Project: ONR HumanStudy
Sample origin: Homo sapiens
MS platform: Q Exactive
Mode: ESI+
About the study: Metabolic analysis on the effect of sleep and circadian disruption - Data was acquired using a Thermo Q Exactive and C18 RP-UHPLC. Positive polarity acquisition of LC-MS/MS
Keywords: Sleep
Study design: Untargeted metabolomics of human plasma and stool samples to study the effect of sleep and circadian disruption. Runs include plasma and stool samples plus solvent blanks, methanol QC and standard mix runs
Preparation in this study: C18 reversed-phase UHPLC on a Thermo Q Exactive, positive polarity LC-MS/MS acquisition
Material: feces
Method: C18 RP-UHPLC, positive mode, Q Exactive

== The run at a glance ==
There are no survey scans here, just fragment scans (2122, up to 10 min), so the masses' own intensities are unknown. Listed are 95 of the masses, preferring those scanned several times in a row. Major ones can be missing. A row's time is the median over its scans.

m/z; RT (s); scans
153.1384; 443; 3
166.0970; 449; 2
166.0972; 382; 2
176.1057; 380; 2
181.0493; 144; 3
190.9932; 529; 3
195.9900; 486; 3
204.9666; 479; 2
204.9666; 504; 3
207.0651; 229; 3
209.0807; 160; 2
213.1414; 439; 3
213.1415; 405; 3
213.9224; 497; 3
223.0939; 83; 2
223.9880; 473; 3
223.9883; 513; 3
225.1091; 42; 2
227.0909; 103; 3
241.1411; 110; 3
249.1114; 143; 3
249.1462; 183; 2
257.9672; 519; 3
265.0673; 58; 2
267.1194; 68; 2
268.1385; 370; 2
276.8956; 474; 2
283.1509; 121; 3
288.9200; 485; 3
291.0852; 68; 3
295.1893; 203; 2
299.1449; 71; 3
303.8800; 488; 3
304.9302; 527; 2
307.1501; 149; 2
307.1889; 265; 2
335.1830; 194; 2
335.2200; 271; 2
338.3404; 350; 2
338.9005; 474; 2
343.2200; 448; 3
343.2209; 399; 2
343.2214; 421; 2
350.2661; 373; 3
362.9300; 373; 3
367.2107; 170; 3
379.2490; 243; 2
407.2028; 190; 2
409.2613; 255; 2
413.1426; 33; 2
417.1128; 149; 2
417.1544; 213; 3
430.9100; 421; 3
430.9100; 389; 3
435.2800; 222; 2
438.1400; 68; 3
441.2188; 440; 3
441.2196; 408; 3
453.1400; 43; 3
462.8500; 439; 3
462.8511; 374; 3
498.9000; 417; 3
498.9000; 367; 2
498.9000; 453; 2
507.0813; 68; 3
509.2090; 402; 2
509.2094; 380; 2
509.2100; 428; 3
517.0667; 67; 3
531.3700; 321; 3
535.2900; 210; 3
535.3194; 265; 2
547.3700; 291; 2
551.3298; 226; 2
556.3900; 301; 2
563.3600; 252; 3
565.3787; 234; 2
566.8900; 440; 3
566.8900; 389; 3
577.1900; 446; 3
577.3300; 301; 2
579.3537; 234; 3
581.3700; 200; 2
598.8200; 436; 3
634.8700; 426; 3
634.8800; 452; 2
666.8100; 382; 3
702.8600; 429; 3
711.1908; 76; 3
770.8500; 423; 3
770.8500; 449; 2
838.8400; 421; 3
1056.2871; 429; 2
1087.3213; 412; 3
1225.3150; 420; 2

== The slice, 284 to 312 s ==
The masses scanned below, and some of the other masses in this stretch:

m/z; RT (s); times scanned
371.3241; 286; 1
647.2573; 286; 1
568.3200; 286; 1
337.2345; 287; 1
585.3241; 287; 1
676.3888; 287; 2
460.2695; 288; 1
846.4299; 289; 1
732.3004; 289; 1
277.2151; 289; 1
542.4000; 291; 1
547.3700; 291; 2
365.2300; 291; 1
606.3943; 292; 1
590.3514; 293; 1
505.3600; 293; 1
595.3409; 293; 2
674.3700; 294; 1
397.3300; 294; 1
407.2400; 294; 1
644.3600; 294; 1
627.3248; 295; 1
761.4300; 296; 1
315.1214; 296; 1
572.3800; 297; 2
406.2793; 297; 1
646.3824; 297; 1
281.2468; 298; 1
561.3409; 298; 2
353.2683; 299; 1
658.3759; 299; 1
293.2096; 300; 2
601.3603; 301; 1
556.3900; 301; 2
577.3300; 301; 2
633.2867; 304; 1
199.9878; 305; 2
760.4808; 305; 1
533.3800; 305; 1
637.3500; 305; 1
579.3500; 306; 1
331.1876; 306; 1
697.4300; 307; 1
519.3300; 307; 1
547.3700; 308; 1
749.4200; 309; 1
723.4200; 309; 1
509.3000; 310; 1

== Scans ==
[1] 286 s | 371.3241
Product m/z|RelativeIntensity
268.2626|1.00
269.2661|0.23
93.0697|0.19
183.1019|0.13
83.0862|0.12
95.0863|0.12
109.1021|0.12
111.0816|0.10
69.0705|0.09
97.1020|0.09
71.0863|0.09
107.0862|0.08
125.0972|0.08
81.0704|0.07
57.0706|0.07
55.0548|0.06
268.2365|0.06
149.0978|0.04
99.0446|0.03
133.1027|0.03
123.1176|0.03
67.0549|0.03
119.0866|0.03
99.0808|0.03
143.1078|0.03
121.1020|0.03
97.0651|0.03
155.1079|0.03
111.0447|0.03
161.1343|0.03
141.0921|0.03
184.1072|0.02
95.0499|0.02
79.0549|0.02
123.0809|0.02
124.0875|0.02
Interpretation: Ion formula C21H43N2O3+; adduct and structure open.
Assigned peaks:
  268.2626: C17H34NO+
  183.1019: C10H15O3+
  125.0972: C8H13O+
  111.0816: C7H11O+
  109.1021: C8H13+
  107.0862: C8H11+
  97.1020: C7H13+
  95.0863: C7H11+
  93.0697: C7H9+
  83.0862: C6H11+
  81.0704: C6H9+
  71.0863: C5H11+
  69.0705: C5H9+
  57.0706: C4H9+
  55.0548: C4H7+

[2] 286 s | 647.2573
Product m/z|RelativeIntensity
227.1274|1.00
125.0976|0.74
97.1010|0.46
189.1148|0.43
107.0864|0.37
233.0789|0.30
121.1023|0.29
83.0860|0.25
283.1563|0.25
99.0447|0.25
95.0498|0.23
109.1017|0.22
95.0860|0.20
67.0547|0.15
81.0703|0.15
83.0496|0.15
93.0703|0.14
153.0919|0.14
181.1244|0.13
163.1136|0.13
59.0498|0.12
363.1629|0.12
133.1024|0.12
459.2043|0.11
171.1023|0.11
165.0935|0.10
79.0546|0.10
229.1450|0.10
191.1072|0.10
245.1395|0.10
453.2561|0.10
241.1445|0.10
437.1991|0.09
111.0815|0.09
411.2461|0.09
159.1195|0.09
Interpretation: Fragments with one fitting formula: 133.1024 C10H13+, 121.1023 C9H13+, 111.0815 C7H11O+, 109.1017 C8H13+, 107.0864 C8H11+, 99.0447 C5H7O2+, 97.1010 C7H13+, 95.0860 C7H11+, 95.0498 C6H7O+, 93.0703 C7H9+, 83.0860 C6H11+, 81.0703 C6H9+, 79.0546 C6H7+, 67.0547 C5H7+, 59.0498 C3H7O+.

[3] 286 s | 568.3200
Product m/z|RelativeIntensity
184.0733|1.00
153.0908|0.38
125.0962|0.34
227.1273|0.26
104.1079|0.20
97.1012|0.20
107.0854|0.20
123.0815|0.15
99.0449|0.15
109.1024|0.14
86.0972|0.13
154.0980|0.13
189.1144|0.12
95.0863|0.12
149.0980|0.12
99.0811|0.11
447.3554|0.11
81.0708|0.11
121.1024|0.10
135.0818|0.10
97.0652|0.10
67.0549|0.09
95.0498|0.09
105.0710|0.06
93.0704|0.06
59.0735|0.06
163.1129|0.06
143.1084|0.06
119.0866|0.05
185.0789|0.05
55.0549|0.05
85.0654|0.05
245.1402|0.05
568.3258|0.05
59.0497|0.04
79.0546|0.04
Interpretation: Tentatively the lipid PC 18:1;O2 (C26H50NO10P, [M+H]+). This scan alone may not settle the call.
Assigned peaks:
  568.3258: C26H51NO10P+ (precursor)
  227.1273: C12H19O4+
  184.0733: C5H15NO4P+
  163.1129: C11H15O+
  153.0908: C9H13O2+
  125.0962: C8H13O+
  123.0815: C8H11O+
  119.0866: C9H11+
  109.1024: C8H13+
  107.0854: C8H11+
  105.0710: C8H9+
  104.1079: C5H14NO+
  99.0811: C6H11O+
  99.0449: C5H7O2+
  97.1012: C7H13+
  97.0652: C6H9O+
  95.0863: C7H11+
  95.0498: C6H7O+
  93.0704: C7H9+
  86.0972: C5H12N+
  85.0654: C5H9O+
  81.0708: C6H9+
  79.0546: C6H7+
  67.0549: C5H7+
  59.0497: C3H7O+
  55.0549: C4H7+

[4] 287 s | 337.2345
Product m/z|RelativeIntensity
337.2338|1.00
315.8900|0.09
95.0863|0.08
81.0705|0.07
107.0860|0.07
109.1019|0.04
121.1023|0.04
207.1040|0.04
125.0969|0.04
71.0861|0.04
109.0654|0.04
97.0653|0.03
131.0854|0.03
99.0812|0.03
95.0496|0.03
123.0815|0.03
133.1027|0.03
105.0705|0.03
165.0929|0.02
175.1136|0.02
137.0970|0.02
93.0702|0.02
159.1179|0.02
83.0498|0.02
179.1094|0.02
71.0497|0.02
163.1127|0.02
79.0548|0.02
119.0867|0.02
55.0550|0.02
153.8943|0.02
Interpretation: Fragments with one fitting formula: 163.1127 C11H15O+, 159.1179 C12H15+, 137.0970 C9H13O+, 131.0854 C10H11+, 125.0969 C8H13O+, 123.0815 C8H11O+, 121.1023 C9H13+, 119.0867 C9H11+, 109.1019 C8H13+, 109.0654 C7H9O+, 107.0860 C8H11+, 105.0705 C8H9+, 99.0812 C6H11O+, 95.0863 C7H11+, 93.0702 C7H9+, 83.0498 C5H7O+, 81.0705 C6H9+, 79.0548 C6H7+, 71.0861 C5H11+, 55.0550 C4H7+.

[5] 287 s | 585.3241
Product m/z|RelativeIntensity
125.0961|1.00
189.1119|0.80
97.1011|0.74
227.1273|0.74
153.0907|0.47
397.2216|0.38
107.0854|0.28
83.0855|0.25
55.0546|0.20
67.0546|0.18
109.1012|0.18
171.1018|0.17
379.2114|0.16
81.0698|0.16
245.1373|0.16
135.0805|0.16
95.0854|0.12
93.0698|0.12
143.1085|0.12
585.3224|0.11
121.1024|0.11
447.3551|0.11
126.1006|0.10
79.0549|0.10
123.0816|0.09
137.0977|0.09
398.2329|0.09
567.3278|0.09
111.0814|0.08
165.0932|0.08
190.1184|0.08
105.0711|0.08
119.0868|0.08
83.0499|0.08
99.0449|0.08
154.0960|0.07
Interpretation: Tentative composition C30H49O11+.
Assigned peaks:
  585.3224: C30H49O11+ (precursor)
  397.2216: C21H33O7+
  379.2114: C21H31O6+
  245.1373: C12H21O5+
  227.1273: C12H19O4+
  189.1119: C9H17O4+
  171.1018: C9H15O3+
  153.0907: C9H13O2+
  135.0805: C9H11O+
  125.0961: C8H13O+
  123.0816: C8H11O+
  121.1024: C9H13+
  111.0814: C7H11O+
  109.1012: C8H13+
  107.0854: C8H11+
  105.0711: C8H9+
  99.0449: C5H7O2+
  97.1011: C7H13+
  95.0854: C7H11+
  93.0698: C7H9+
  83.0855: C6H11+
  83.0499: C5H7O+
  81.0698: C6H9+
  79.0549: C6H7+
  67.0546: C5H7+
  55.0546: C4H7+

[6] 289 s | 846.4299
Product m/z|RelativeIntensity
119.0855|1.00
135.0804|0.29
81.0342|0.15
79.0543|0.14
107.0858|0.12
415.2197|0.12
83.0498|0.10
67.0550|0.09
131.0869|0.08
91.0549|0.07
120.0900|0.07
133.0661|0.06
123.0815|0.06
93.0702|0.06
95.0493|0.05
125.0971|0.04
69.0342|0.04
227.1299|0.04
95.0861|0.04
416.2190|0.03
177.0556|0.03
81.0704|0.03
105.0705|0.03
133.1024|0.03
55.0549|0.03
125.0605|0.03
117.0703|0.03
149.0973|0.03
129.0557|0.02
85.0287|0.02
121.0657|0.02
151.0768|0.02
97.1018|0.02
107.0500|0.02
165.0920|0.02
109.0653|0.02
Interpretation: Fragments with one fitting formula: 123.0815 C8H11O+, 119.0855 C9H11+, 107.0858 C8H11+, 93.0702 C7H9+, 91.0549 C7H7+, 83.0498 C5H7O+, 81.0342 C5H5O+, 79.0543 C6H7+, 67.0550 C5H7+.

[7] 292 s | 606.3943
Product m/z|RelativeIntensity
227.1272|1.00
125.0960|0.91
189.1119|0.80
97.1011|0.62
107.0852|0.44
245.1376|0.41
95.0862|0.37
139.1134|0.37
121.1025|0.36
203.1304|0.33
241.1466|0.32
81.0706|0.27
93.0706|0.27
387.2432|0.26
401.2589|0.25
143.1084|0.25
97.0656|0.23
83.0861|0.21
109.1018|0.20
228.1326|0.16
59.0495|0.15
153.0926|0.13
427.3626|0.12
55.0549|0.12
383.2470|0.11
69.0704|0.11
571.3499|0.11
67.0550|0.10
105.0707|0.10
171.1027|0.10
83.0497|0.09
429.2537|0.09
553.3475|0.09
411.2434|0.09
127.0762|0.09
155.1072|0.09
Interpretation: Fragments with one fitting formula: 155.1072 C9H15O2+, 127.0762 C7H11O2+, 109.1018 C8H13+, 107.0852 C8H11+, 105.0707 C8H9+, 97.1011 C7H13+, 97.0656 C6H9O+, 95.0862 C7H11+, 93.0706 C7H9+, 83.0861 C6H11+, 81.0706 C6H9+, 69.0704 C5H9+, 67.0550 C5H7+, 59.0495 C3H7O+, 55.0549 C4H7+.

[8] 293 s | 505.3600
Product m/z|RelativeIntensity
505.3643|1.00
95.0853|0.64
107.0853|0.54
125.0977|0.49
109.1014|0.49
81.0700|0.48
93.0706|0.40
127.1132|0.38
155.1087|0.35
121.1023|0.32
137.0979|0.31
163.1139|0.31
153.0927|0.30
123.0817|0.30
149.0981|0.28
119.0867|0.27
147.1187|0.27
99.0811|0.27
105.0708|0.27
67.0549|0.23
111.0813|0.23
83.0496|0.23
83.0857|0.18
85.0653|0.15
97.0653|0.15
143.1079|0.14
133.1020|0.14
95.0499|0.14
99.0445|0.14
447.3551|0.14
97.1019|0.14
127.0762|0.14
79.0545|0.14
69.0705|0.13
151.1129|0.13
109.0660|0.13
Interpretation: Fragments with one fitting formula: 151.1129 C10H15O+, 133.1020 C10H13+, 127.0762 C7H11O2+, 121.1023 C9H13+, 119.0867 C9H11+, 111.0813 C7H11O+, 109.1014 C8H13+, 109.0660 C7H9O+, 107.0853 C8H11+, 105.0708 C8H9+, 99.0811 C6H11O+, 97.1019 C7H13+, 95.0853 C7H11+, 95.0499 C6H7O+, 93.0706 C7H9+, 83.0857 C6H11+, 81.0700 C6H9+, 79.0545 C6H7+, 69.0705 C5H9+, 67.0549 C5H7+.

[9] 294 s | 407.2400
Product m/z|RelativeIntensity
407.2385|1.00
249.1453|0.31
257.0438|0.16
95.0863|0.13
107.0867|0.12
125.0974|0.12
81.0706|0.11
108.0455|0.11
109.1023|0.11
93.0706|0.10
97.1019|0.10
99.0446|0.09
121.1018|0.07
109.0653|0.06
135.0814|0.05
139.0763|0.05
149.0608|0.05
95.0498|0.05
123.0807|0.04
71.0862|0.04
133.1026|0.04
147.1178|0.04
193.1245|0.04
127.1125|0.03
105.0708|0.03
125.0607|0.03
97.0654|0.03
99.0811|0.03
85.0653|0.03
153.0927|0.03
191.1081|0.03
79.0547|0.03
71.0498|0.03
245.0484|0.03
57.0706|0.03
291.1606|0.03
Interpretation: Ion C21H36NaO6+, likely [M+Na]+ of C21H36O6; structure open.
Assigned peaks:
  407.2385: C21H36NaO6+ (precursor)
  249.1453: C13H22NaO3+
  149.0608: C9H9O2+
  147.1178: C11H15+
  139.0763: C8H11O2+
  135.0814: C9H11O+
  127.1125: C8H15O+
  125.0607: C7H9O2+
  123.0807: C8H11O+
  121.1018: C9H13+
  109.1023: C8H13+
  109.0653: C7H9O+
  107.0867: C8H11+
  105.0708: C8H9+
  99.0811: C6H11O+
  99.0446: C5H7O2+
  97.1019: C7H13+
  97.0654: C6H9O+
  95.0863: C7H11+
  95.0498: C6H7O+
  93.0706: C7H9+
  85.0653: C5H9O+
  81.0706: C6H9+
  79.0547: C6H7+
  71.0862: C5H11+
  71.0498: C4H7O+
  57.0706: C4H9+

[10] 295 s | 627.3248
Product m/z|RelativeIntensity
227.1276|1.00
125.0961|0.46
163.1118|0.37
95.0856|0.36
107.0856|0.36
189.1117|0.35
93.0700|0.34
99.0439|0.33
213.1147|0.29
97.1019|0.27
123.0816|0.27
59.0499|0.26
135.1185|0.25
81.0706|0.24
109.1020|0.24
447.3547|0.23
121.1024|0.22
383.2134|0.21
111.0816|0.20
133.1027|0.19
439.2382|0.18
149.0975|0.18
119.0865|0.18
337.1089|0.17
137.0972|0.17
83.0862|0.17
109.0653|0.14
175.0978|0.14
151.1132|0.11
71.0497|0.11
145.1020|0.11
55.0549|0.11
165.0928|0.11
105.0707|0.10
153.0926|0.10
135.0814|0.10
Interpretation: Fragments with one fitting formula: 145.1020 C11H13+, 137.0972 C9H13O+, 135.0814 C9H11O+, 123.0816 C8H11O+, 119.0865 C9H11+, 111.0816 C7H11O+, 109.1020 C8H13+, 107.0856 C8H11+, 105.0707 C8H9+, 97.1019 C7H13+, 95.0856 C7H11+, 93.0700 C7H9+, 83.0862 C6H11+, 81.0706 C6H9+, 59.0499 C3H7O+, 55.0549 C4H7+.

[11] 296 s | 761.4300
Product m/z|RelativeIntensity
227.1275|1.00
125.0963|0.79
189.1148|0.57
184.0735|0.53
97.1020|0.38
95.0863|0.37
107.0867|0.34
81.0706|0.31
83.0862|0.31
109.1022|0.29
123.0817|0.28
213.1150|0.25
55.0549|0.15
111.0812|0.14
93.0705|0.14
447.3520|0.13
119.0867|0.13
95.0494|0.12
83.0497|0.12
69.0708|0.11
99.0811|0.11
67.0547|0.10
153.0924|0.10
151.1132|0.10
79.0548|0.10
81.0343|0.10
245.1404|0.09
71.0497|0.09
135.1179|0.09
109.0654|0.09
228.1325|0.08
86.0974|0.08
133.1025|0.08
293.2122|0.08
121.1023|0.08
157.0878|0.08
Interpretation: Fragments with one fitting formula: 135.1179 C10H15+, 121.1023 C9H13+, 119.0867 C9H11+, 111.0812 C7H11O+, 109.1022 C8H13+, 109.0654 C7H9O+, 107.0867 C8H11+, 99.0811 C6H11O+, 97.1020 C7H13+, 95.0863 C7H11+, 93.0705 C7H9+, 86.0974 C5H12N+, 83.0862 C6H11+, 83.0497 C5H7O+, 81.0706 C6H9+, 81.0343 C5H5O+, 79.0548 C6H7+, 69.0708 C5H9+, 67.0547 C5H7+, 55.0549 C4H7+.

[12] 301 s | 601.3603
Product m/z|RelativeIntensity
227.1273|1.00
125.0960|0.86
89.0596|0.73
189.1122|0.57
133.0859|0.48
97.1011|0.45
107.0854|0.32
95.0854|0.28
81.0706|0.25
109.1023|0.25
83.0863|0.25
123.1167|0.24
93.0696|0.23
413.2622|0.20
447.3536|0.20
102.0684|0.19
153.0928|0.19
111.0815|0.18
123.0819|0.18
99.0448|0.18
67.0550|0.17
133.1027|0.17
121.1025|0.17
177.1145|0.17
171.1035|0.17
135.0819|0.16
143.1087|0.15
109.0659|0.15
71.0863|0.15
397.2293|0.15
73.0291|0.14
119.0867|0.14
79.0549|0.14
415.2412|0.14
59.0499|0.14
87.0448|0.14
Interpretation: Ion formula C31H53O11+; adduct and structure open. This ion alone may not settle the call.
Assigned peaks:
  227.1273: C12H19O4+
  189.1122: C9H17O4+
  133.0859: C6H13O3+
  125.0960: C8H13O+
  123.1167: C9H15+
  119.0867: C9H11+
  111.0815: C7H11O+
  109.1023: C8H13+
  109.0659: C7H9O+
  107.0854: C8H11+
  99.0448: C5H7O2+
  97.1011: C7H13+
  95.0854: C7H11+
  93.0696: C7H9+
  89.0596: C4H9O2+
  87.0448: C4H7O2+
  83.0863: C6H11+
  81.0706: C6H9+
  79.0549: C6H7+
  73.0291: C3H5O2+
  71.0863: C5H11+
  67.0550: C5H7+
  59.0499: C3H7O+

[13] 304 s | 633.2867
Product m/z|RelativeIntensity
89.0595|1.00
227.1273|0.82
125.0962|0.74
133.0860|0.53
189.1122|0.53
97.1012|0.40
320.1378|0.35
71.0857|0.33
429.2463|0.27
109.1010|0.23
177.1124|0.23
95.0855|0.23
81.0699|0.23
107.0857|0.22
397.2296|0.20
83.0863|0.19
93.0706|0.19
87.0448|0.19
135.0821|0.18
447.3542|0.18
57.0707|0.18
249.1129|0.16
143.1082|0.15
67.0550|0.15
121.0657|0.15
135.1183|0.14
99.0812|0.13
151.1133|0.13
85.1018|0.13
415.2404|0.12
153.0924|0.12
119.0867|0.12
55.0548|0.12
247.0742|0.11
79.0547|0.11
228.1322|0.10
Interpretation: Tentative composition C34H41N4O8+. The call may need more than this one scan.
Assigned peaks:
  320.1378: C19H18N3O2+
  247.0742: C17H11O2+
  125.0962: C8H13O+
  121.0657: C8H9O+
  119.0867: C9H11+
  109.1010: C8H13+
  107.0857: C8H11+
  99.0812: C6H11O+
  97.1012: C7H13+
  95.0855: C7H11+
  93.0706: C7H9+
  87.0448: C4H7O2+
  85.1018: C6H13+
  83.0863: C6H11+
  81.0699: C6H9+
  79.0547: C6H7+
  71.0857: C5H11+
  67.0550: C5H7+
  57.0707: C4H9+
  55.0548: C4H7+

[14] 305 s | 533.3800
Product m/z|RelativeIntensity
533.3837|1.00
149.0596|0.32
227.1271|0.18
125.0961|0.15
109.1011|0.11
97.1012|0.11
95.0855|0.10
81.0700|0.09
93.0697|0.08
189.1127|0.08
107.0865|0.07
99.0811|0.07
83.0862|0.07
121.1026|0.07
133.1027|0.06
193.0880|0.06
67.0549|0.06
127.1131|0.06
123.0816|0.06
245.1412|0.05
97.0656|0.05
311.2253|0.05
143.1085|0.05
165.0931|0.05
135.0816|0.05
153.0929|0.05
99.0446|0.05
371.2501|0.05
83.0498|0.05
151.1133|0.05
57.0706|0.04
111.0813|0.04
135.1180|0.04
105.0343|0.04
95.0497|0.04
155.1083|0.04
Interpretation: Formula candidates: C27H53N2O8+, score 0.18. Fragments with one fitting formula: 135.1180 C10H15+, 135.0816 C9H11O+, 123.0816 C8H11O+, 111.0813 C7H11O+, 109.1011 C8H13+, 107.0865 C8H11+, 99.0811 C6H11O+, 97.1012 C7H13+, 97.0656 C6H9O+, 95.0855 C7H11+, 93.0697 C7H9+, 83.0862 C6H11+, 83.0498 C5H7O+, 81.0700 C6H9+, 67.0549 C5H7+, 57.0706 C4H9+.

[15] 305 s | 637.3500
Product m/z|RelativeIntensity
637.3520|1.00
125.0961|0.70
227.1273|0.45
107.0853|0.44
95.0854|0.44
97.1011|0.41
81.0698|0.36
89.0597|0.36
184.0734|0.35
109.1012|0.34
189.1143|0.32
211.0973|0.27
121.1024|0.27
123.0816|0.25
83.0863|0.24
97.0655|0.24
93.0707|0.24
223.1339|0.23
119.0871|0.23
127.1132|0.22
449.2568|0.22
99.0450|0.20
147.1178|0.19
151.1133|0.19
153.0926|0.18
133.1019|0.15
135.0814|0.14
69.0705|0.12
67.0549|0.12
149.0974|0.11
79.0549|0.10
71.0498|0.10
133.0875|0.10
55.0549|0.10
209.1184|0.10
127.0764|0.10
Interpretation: Fragments with one fitting formula: 147.1178 C11H15+, 135.0814 C9H11O+, 133.1019 C10H13+, 127.0764 C7H11O2+, 123.0816 C8H11O+, 109.1012 C8H13+, 107.0853 C8H11+, 99.0450 C5H7O2+, 97.1011 C7H13+, 97.0655 C6H9O+, 95.0854 C7H11+, 93.0707 C7H9+, 89.0597 C4H9O2+, 83.0863 C6H11+, 81.0698 C6H9+, 79.0549 C6H7+, 71.0498 C4H7O+, 69.0705 C5H9+, 67.0549 C5H7+, 55.0549 C4H7+.

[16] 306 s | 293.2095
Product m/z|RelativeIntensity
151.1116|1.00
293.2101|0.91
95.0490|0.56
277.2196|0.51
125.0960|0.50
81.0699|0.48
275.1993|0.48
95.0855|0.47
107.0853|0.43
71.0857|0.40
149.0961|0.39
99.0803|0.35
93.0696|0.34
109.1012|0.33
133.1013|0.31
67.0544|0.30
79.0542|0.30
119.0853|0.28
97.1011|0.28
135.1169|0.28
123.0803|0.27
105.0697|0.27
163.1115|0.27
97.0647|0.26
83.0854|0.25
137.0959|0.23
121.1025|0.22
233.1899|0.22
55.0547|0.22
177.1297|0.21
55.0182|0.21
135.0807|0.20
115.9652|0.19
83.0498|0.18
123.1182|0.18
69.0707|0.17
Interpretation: Ion C16H30NaO3+, likely [M+Na]+ of C16H30O3; structure open. Likely class: Fatty Acyls. This ion alone may not settle the call.
Assigned peaks:
  293.2101: C16H30NaO3+ (precursor)
  275.1993: C16H28NaO2+ loss of H2O
  233.1899: C16H25O+
  151.1116: C10H15O+
  149.0961: C10H13O+
  137.0959: C9H13O+
  135.1169: C10H15+
  135.0807: C9H11O+
  133.1013: C10H13+
  125.0960: C8H13O+
  123.0803: C8H11O+
  119.0853: C9H11+
  109.1012: C8H13+
  107.0853: C8H11+
  105.0697: C8H9+
  99.0803: C6H11O+
  97.1011: C7H13+
  97.0647: C6H9O+
  95.0855: C7H11+
  95.0490: C6H7O+
  93.0696: C7H9+
  83.0854: C6H11+
  83.0498: C5H7O+
  81.0699: C6H9+
  79.0542: C6H7+
  71.0857: C5H11+
  69.0707: C5H9+
  67.0544: C5H7+
  55.0547: C4H7+
  55.0182: C3H3O+

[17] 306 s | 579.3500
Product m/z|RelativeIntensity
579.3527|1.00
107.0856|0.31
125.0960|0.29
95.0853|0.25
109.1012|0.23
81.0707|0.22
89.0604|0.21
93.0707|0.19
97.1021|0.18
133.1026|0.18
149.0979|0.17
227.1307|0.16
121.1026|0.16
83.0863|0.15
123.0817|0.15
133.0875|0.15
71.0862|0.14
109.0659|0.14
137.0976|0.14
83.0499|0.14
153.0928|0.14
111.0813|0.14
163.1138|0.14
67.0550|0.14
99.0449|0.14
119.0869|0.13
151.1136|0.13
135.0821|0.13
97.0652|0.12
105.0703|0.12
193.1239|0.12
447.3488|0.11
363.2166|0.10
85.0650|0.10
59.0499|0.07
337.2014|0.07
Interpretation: Fragments with one fitting formula: 111.0813 C7H11O+, 109.1012 C8H13+, 109.0659 C7H9O+, 107.0856 C8H11+, 105.0703 C8H9+, 99.0449 C5H7O2+, 97.1021 C7H13+, 95.0853 C7H11+, 93.0707 C7H9+, 89.0604 C4H9O2+, 83.0863 C6H11+, 83.0499 C5H7O+, 81.0707 C6H9+, 71.0862 C5H11+, 67.0550 C5H7+, 59.0499 C3H7O+.

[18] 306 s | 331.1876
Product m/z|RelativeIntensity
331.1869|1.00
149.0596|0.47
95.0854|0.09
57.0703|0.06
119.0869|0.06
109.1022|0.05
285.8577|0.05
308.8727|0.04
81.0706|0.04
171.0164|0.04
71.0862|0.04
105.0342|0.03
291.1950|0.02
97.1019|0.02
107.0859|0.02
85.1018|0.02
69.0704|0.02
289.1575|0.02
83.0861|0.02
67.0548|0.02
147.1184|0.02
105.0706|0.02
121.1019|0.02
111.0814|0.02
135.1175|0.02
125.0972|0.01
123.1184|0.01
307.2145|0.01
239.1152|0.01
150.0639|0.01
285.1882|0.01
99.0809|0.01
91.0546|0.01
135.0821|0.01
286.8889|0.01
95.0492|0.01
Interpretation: Tentatively 2-(2-heptoxyethoxy)ethyl benzoate, CCCCCCCOCCOCCOC(=O)c1ccccc1 (C18H28O4, [M+Na]+). This scan alone may not settle the call.
Candidates for C18H28O4 [M+Na]+, with the chance of each:
  2-(2-heptoxyethoxy)ethyl benzoate, CCCCCCCOCCOCCOC(=O)c1ccccc1 0.62
  none of these 0.38
Assigned peaks:
  331.1869: C18H28NaO4+ (precursor)
  149.0596: C9H9O2+
  109.1022: C8H13+
  107.0859: C8H11+
  105.0342: C7H5O+
  97.1019: C7H13+
  95.0854: C7H11+
  81.0706: C6H9+
  71.0862: C5H11+
  57.0703: C4H9+

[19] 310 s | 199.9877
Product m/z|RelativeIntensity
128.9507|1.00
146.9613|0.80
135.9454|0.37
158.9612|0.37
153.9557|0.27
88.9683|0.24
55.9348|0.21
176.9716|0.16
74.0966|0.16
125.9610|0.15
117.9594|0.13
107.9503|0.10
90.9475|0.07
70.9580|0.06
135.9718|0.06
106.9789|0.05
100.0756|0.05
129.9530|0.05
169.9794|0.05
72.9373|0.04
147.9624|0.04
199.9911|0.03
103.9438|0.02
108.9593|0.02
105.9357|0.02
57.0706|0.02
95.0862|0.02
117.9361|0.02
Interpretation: Reads as inorganic or metal-containing ion.

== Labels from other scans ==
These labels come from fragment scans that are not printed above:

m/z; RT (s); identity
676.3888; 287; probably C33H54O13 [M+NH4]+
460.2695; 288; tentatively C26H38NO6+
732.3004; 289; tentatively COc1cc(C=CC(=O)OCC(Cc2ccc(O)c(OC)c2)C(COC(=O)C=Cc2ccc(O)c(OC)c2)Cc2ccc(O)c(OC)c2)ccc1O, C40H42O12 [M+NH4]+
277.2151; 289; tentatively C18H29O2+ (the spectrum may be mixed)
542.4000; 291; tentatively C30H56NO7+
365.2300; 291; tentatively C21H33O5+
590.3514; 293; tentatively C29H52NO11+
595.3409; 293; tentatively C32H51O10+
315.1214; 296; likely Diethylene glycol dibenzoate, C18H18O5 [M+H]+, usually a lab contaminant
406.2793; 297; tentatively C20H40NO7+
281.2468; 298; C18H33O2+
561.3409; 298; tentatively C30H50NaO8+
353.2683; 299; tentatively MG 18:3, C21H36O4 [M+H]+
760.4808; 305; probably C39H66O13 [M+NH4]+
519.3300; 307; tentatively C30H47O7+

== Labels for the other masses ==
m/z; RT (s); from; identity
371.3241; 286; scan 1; C21H43N2O3+
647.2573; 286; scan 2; unknown
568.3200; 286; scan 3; tentatively PC 18:1;O2, C26H50NO10P [M+H]+
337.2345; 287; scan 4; unknown
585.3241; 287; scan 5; tentatively C30H49O11+
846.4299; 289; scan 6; unknown
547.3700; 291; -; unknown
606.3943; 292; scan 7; unknown
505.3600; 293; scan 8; unknown
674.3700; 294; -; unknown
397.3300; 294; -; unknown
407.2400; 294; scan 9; probably C21H36O6 [M+Na]+
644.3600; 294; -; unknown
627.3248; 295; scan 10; unknown
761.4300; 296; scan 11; unknown
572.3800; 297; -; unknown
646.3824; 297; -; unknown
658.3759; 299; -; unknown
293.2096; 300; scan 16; probably C16H30O3 [M+Na]+
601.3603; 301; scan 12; probably C31H53O11+
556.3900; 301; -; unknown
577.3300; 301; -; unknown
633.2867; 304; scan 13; tentatively C34H41N4O8+
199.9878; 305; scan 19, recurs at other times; probably an inorganic or metal-containing ion (perhaps background, or a peak's tail)
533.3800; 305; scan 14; unknown
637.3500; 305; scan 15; unknown
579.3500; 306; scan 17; unknown
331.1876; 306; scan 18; tentatively 2-(2-heptoxyethoxy)ethyl benzoate, C18H28O4 [M+Na]+, usually a lab contaminant
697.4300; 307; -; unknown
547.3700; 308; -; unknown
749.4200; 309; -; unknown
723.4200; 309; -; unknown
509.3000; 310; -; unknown